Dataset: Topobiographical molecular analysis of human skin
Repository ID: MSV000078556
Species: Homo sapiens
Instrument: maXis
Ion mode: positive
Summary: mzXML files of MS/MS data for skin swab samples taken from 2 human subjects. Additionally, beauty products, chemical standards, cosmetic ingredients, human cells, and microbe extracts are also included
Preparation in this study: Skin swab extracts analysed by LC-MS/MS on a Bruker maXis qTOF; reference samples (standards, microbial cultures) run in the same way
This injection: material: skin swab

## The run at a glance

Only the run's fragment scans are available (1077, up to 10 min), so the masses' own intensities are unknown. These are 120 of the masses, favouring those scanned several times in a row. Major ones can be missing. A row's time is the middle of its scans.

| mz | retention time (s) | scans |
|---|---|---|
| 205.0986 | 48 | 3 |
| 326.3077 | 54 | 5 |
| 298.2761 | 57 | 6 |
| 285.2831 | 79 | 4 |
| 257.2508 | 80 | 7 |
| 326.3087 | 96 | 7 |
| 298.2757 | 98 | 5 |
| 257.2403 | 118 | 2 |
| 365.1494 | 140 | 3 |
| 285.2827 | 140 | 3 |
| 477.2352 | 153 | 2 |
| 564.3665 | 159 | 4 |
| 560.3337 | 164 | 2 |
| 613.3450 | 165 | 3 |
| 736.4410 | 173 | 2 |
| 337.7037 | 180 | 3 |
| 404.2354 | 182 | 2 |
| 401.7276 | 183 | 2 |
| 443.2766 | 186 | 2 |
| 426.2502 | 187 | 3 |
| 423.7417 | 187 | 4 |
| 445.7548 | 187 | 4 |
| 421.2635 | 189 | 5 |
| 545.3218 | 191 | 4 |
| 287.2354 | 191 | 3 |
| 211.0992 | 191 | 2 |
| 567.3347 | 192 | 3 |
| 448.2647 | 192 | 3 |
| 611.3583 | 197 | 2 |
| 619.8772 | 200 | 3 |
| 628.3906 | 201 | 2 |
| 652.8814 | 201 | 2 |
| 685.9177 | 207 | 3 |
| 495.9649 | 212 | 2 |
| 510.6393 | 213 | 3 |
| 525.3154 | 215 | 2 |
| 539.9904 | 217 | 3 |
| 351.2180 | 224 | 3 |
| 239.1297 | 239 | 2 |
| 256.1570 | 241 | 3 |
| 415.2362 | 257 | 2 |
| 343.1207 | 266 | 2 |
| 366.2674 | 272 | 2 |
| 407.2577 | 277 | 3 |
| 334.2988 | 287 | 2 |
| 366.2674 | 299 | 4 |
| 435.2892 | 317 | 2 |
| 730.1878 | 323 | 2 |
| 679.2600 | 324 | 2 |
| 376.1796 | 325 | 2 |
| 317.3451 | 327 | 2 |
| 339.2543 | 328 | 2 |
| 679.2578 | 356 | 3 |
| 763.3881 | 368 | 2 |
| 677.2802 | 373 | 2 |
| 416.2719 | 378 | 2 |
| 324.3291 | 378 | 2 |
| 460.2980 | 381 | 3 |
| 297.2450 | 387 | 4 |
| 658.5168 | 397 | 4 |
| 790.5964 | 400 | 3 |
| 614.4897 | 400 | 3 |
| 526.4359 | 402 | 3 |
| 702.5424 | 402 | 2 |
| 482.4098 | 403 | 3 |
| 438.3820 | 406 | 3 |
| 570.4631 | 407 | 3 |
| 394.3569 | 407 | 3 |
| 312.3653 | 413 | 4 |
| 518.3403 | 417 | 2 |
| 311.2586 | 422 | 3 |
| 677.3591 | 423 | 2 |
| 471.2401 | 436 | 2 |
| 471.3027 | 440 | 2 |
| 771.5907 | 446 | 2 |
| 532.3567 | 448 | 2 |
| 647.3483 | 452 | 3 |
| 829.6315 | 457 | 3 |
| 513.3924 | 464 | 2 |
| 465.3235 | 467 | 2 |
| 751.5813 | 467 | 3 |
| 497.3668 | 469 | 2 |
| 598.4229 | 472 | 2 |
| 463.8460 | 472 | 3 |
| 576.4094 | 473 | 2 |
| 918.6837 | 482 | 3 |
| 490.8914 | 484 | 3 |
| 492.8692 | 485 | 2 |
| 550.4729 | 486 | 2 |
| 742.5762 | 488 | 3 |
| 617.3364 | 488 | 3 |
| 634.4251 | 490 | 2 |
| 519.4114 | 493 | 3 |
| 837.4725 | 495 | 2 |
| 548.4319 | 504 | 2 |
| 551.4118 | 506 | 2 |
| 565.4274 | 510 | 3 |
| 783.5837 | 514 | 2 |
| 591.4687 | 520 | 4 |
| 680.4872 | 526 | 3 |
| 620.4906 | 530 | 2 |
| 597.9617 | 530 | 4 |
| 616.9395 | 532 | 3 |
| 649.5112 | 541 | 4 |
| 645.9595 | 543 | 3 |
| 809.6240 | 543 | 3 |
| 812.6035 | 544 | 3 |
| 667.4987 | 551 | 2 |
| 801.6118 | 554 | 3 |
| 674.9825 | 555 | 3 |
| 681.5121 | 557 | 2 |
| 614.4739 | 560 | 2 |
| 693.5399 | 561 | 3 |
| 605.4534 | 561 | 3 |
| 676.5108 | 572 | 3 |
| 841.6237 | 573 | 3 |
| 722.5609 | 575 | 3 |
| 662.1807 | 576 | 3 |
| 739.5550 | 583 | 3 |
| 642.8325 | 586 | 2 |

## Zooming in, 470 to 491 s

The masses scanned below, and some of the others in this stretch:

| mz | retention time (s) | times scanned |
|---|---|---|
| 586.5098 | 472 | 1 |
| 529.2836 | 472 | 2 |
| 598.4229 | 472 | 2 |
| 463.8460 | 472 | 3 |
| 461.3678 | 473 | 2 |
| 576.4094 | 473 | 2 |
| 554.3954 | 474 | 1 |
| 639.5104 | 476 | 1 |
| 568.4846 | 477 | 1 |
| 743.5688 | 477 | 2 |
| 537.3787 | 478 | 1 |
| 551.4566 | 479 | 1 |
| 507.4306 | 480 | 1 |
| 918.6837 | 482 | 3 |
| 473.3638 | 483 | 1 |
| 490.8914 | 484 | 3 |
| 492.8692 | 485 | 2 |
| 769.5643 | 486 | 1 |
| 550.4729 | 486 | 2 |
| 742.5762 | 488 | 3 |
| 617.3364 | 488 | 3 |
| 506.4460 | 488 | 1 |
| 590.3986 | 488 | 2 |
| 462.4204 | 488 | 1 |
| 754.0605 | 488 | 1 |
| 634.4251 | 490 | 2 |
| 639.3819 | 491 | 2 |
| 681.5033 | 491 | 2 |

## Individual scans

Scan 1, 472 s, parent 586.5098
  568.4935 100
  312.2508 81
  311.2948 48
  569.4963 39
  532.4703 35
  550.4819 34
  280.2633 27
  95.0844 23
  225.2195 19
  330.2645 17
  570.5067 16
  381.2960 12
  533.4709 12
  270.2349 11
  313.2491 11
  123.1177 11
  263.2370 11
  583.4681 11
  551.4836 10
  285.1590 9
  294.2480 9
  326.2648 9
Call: Ion formula probably C34H68NO6+. Estimated probability 0.58.
Annotated peaks:
568.4935 C34H66NO5+ (loss of H2O)
550.4819 C34H64NO4+ (loss of 2 H2O)
532.4703 C34H62NO3+ (loss of 3 H2O)
330.2645 C18H36NO4+
326.2648 C19H36NO3+
313.2491 C22H33O+
312.2508 C18H34NO3+
311.2948 C20H39O2+
280.2633 C18H34NO+
263.2370 C18H31O+
225.2195 C15H29O+
123.1177 C9H15+
95.0844 C7H11+

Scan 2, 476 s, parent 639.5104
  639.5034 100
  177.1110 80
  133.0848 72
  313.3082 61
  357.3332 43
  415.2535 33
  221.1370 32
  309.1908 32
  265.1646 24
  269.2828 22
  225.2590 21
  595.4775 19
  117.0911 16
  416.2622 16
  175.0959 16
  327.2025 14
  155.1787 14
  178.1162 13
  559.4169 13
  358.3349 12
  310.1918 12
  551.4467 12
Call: C34H71O10+; most likely C34H70O10 as [M+H]+. No structure assigned. Estimated probability 0.85.
Candidates for C34H70O10 [M+H]+, with the chance of each:
CCCCCCCCCCCCCCCCOCCOCCOCCOCCOCCOCCOCCOCCOCCO 0.45
not listed 0.55
Annotated peaks:
639.5034 precursor
595.4775 C32H67O9+ (loss of C2H4O)
559.4169 C31H59O8+
551.4467 C30H63O8+ (loss of C4H8O2)
415.2535 C18H39O10+
357.3332 C22H45O3+
327.2025 C14H31O8+
313.3082 C20H41O2+
309.1908 C14H29O7+
269.2828 C18H37O+
265.1646 C12H25O6+
225.2590 C16H33+
175.0959 C8H15O4+
155.1787 C11H23+
117.0911 C6H13O2+

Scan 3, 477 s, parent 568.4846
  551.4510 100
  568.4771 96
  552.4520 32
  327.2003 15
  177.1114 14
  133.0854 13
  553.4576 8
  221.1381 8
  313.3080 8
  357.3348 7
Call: [M+NH4]+ of C30H62O8; a weak lead is CCCCCCCCCCCCCCCCOCCOCCOCCOCCOCCOCCOCCO or something close to it. Estimated probability 0.56. Likely class: Organooxygen compounds.
Annotated peaks:
568.4771 precursor
551.4510 C30H63O8+ (loss of NH3)
327.2003 C14H31O8+

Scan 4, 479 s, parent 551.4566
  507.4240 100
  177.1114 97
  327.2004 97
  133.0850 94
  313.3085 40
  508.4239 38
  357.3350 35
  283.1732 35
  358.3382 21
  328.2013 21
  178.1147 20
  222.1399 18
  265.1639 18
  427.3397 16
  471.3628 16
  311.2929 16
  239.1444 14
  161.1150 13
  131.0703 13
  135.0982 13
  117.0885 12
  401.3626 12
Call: Appears at about the same time as scan 3, and the two masses fit one molecule, C30H62O8, as [M+NH4]+ there and [M+H]+ here. That would make the ion C30H63O8+.
Candidates for C30H62O8 [M+H]+, with the chance of each:
CCCCCCCCCCCCCCCCOCCOCCOCCOCCOCCOCCOCCO 0.23
CCCCCCCCC(CCCCCC)COCCOCCOCCOCCOCCOCCOCCO 0.05
CC(C)(C)OCCCCCCCCCCCCCCOCCOCCOCCOCCOCCOCCO 0.03
not listed 0.69
Annotated peaks:
507.4240 C28H59O7+ (loss of C2H4O)
471.3628 C27H51O6+
401.3626 C24H49O4+
357.3350 C22H45O3+
327.2004 C14H31O8+
313.3085 C20H41O2+
283.1732 C12H27O7+
265.1639 C12H25O6+
161.1150 C8H17O3+
131.0703 C6H11O3+
117.0885 C6H13O2+

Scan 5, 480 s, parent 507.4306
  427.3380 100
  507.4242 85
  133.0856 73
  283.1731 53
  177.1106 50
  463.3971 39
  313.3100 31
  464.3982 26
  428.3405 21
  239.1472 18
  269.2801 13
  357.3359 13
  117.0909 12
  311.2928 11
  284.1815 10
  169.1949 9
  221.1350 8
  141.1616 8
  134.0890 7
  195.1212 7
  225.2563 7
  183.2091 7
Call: Ion formula probably C28H59O7+. Estimated probability 0.56.
Candidates for C28H58O7 [M+H]+, with the chance of each:
CCCCCCCCCCCCCCCCOCCOCCOCCOCCOCCOCCO 0.37
not listed 0.63
Annotated peaks:
507.4242 precursor
463.3971 C26H55O6+ (loss of C2H4O)
427.3380 C25H47O5+
357.3359 C22H45O3+
313.3100 C20H41O2+
283.1731 C12H27O7+
269.2801 C18H37O+
239.1472 C10H23O6+
225.2563 C16H33+
221.1350 C10H21O5+
195.1212 C8H19O5+
183.2091 C13H27+
169.1949 C12H25+
141.1616 C10H21+
117.0909 C6H13O2+

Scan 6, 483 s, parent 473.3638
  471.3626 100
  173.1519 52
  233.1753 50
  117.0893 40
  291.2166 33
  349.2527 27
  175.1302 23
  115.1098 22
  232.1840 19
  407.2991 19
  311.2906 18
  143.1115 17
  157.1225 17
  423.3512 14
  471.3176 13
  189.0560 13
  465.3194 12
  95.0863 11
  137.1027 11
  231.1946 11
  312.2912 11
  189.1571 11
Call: Ion formula probably C30H49O4+. A better scan would help confirm this.

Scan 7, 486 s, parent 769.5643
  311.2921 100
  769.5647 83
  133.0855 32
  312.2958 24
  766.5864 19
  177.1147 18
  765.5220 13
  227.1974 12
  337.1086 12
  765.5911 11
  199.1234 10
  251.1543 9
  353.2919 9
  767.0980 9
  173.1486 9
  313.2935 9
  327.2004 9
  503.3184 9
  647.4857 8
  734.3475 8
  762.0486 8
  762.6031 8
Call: Ion formula probably C40H81O13+. Another ion of the same compound would help confirm this. Estimated probability 0.75.
Annotated peaks:
769.5647 precursor
327.2004 C14H31O8+
311.2921 C20H39O2+
227.1974 C14H27O2+
133.0855 C6H13O3+

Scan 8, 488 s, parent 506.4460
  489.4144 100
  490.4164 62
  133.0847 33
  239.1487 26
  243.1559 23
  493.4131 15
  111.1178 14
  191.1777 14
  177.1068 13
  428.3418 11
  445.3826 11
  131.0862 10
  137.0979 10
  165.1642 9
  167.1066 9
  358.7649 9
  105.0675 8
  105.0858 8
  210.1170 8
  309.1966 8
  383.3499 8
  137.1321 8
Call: C28H60NO6+; most likely C28H56O6 as [M+NH4]+. No structure assigned. A better scan would help confirm this. Estimated probability 0.71.
Candidates for C28H56O6 [M+NH4]+, with the chance of each:
CCCCCCCCC=CCCCCCCCCOCCOCCOCCOCCOCCO 0.42
not listed 0.58
Annotated peaks:
489.4144 C28H57O6+ (loss of NH3)
445.3826 C26H53O5+ (loss of C2H7NO)
243.1559 C13H23O4+
239.1487 C10H23O6+
191.1777 C14H23+
167.1066 C10H15O2+
165.1642 C12H21+
137.1321 C10H17+
131.0862 C10H11+
111.1178 C8H15+
105.0675 C8H9+

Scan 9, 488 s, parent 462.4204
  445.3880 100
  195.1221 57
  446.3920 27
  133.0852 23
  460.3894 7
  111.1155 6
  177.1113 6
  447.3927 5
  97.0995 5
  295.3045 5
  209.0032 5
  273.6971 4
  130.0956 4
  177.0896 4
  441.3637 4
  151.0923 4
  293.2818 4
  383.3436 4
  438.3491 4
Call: [M+NH4]+ of C26H52O5; a weak lead is 2-[2-[2-(2-octadec-9-enoxyethoxy)ethoxy]ethoxy]ethanol, CCCCCCCCC=CCCCCCCCCOCCOCCOCCOCCO or something close to it. Estimated probability 0.63. Likely class: Organooxygen compounds.
Annotated peaks:
445.3880 C26H53O5+ (loss of NH3)
195.1221 C8H19O5+
111.1155 C8H15+
97.0995 C7H13+

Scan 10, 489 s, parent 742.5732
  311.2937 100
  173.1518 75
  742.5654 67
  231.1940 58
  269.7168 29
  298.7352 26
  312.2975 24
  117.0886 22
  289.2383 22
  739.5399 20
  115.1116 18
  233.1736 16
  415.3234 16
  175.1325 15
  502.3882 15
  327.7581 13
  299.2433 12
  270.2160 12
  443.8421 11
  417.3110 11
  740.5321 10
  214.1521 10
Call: Ion formula probably C38H80NO12+. A better scan would help confirm this. Estimated probability 0.52.
Annotated peaks:
742.5654 precursor
311.2937 C20H39O2+
233.1736 C12H25O4+
231.1940 C13H27O3+
175.1325 C9H19O3+
173.1518 C10H21O2+
117.0886 C6H13O2+
115.1116 C7H15O+

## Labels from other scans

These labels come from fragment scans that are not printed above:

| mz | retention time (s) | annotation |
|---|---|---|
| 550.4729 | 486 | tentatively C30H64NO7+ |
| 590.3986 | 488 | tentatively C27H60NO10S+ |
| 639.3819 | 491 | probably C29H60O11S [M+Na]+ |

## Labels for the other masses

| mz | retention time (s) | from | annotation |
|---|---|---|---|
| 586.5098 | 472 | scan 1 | tentatively C34H68NO6+ |
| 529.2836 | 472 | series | likely a PEG-type polymer or detergent, one of a series 44.026 Da apart in neutral mass |
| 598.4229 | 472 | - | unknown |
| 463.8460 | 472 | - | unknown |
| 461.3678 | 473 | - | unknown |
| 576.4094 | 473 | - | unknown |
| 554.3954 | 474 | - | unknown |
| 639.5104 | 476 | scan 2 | probably C34H70O10 [M+H]+, in a PEG-type series, so probably a contaminant |
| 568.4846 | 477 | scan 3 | tentatively CCCCCCCCCCCCCCCCOCCOCCOCCOCCOCCOCCOCCO or an isomer, C30H62O8 [M+NH4]+, usually a lab contaminant |
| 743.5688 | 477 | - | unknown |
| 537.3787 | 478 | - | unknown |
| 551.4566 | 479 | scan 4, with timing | probably [M+H]+ of the molecule that gives 568.4846 (tentatively CCCCCCCCCCCCCCCCOCCOCCOCCOCCOCCOCCOCCO or an isomer), usually a lab contaminant |
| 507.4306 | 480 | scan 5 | tentatively C28H59O7+, in a PEG-type series, so probably a contaminant |
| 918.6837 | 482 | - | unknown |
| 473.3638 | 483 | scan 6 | tentatively C30H49O4+ |
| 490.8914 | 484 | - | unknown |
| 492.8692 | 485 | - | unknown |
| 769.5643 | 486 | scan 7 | tentatively C40H81O13+ |
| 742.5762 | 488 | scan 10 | tentatively C38H80NO12+ |
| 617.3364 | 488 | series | likely a PEG-type polymer or detergent, one of a series 44.026 Da apart in neutral mass |
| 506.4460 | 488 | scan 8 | probably C28H56O6 [M+NH4]+ |
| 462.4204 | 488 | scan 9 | tentatively 2-[2-[2-(2-octadec-9-enoxyethoxy)ethoxy]ethoxy]ethanol or an isomer, C26H52O5 [M+NH4]+, usually a lab contaminant |
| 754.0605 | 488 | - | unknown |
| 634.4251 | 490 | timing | probably [M+NH4]+ of the molecule that gives 639.3819 (C29H60O11S) |
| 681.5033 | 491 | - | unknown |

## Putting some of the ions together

- At 477 s, 2 masses probably come from one molecule, tentatively CCCCCCCCCCCCCCCCOCCOCCOCCOCCOCCOCCOCCO or an isomer (C30H62O8), usually a lab contaminant: 568.4846 [M+NH4]+ and 551.4566 [M+H]+.
- At 491 s, 2 masses probably come from one molecule, C29H60O11S: 639.3819 [M+Na]+ and 634.4251 [M+NH4]+.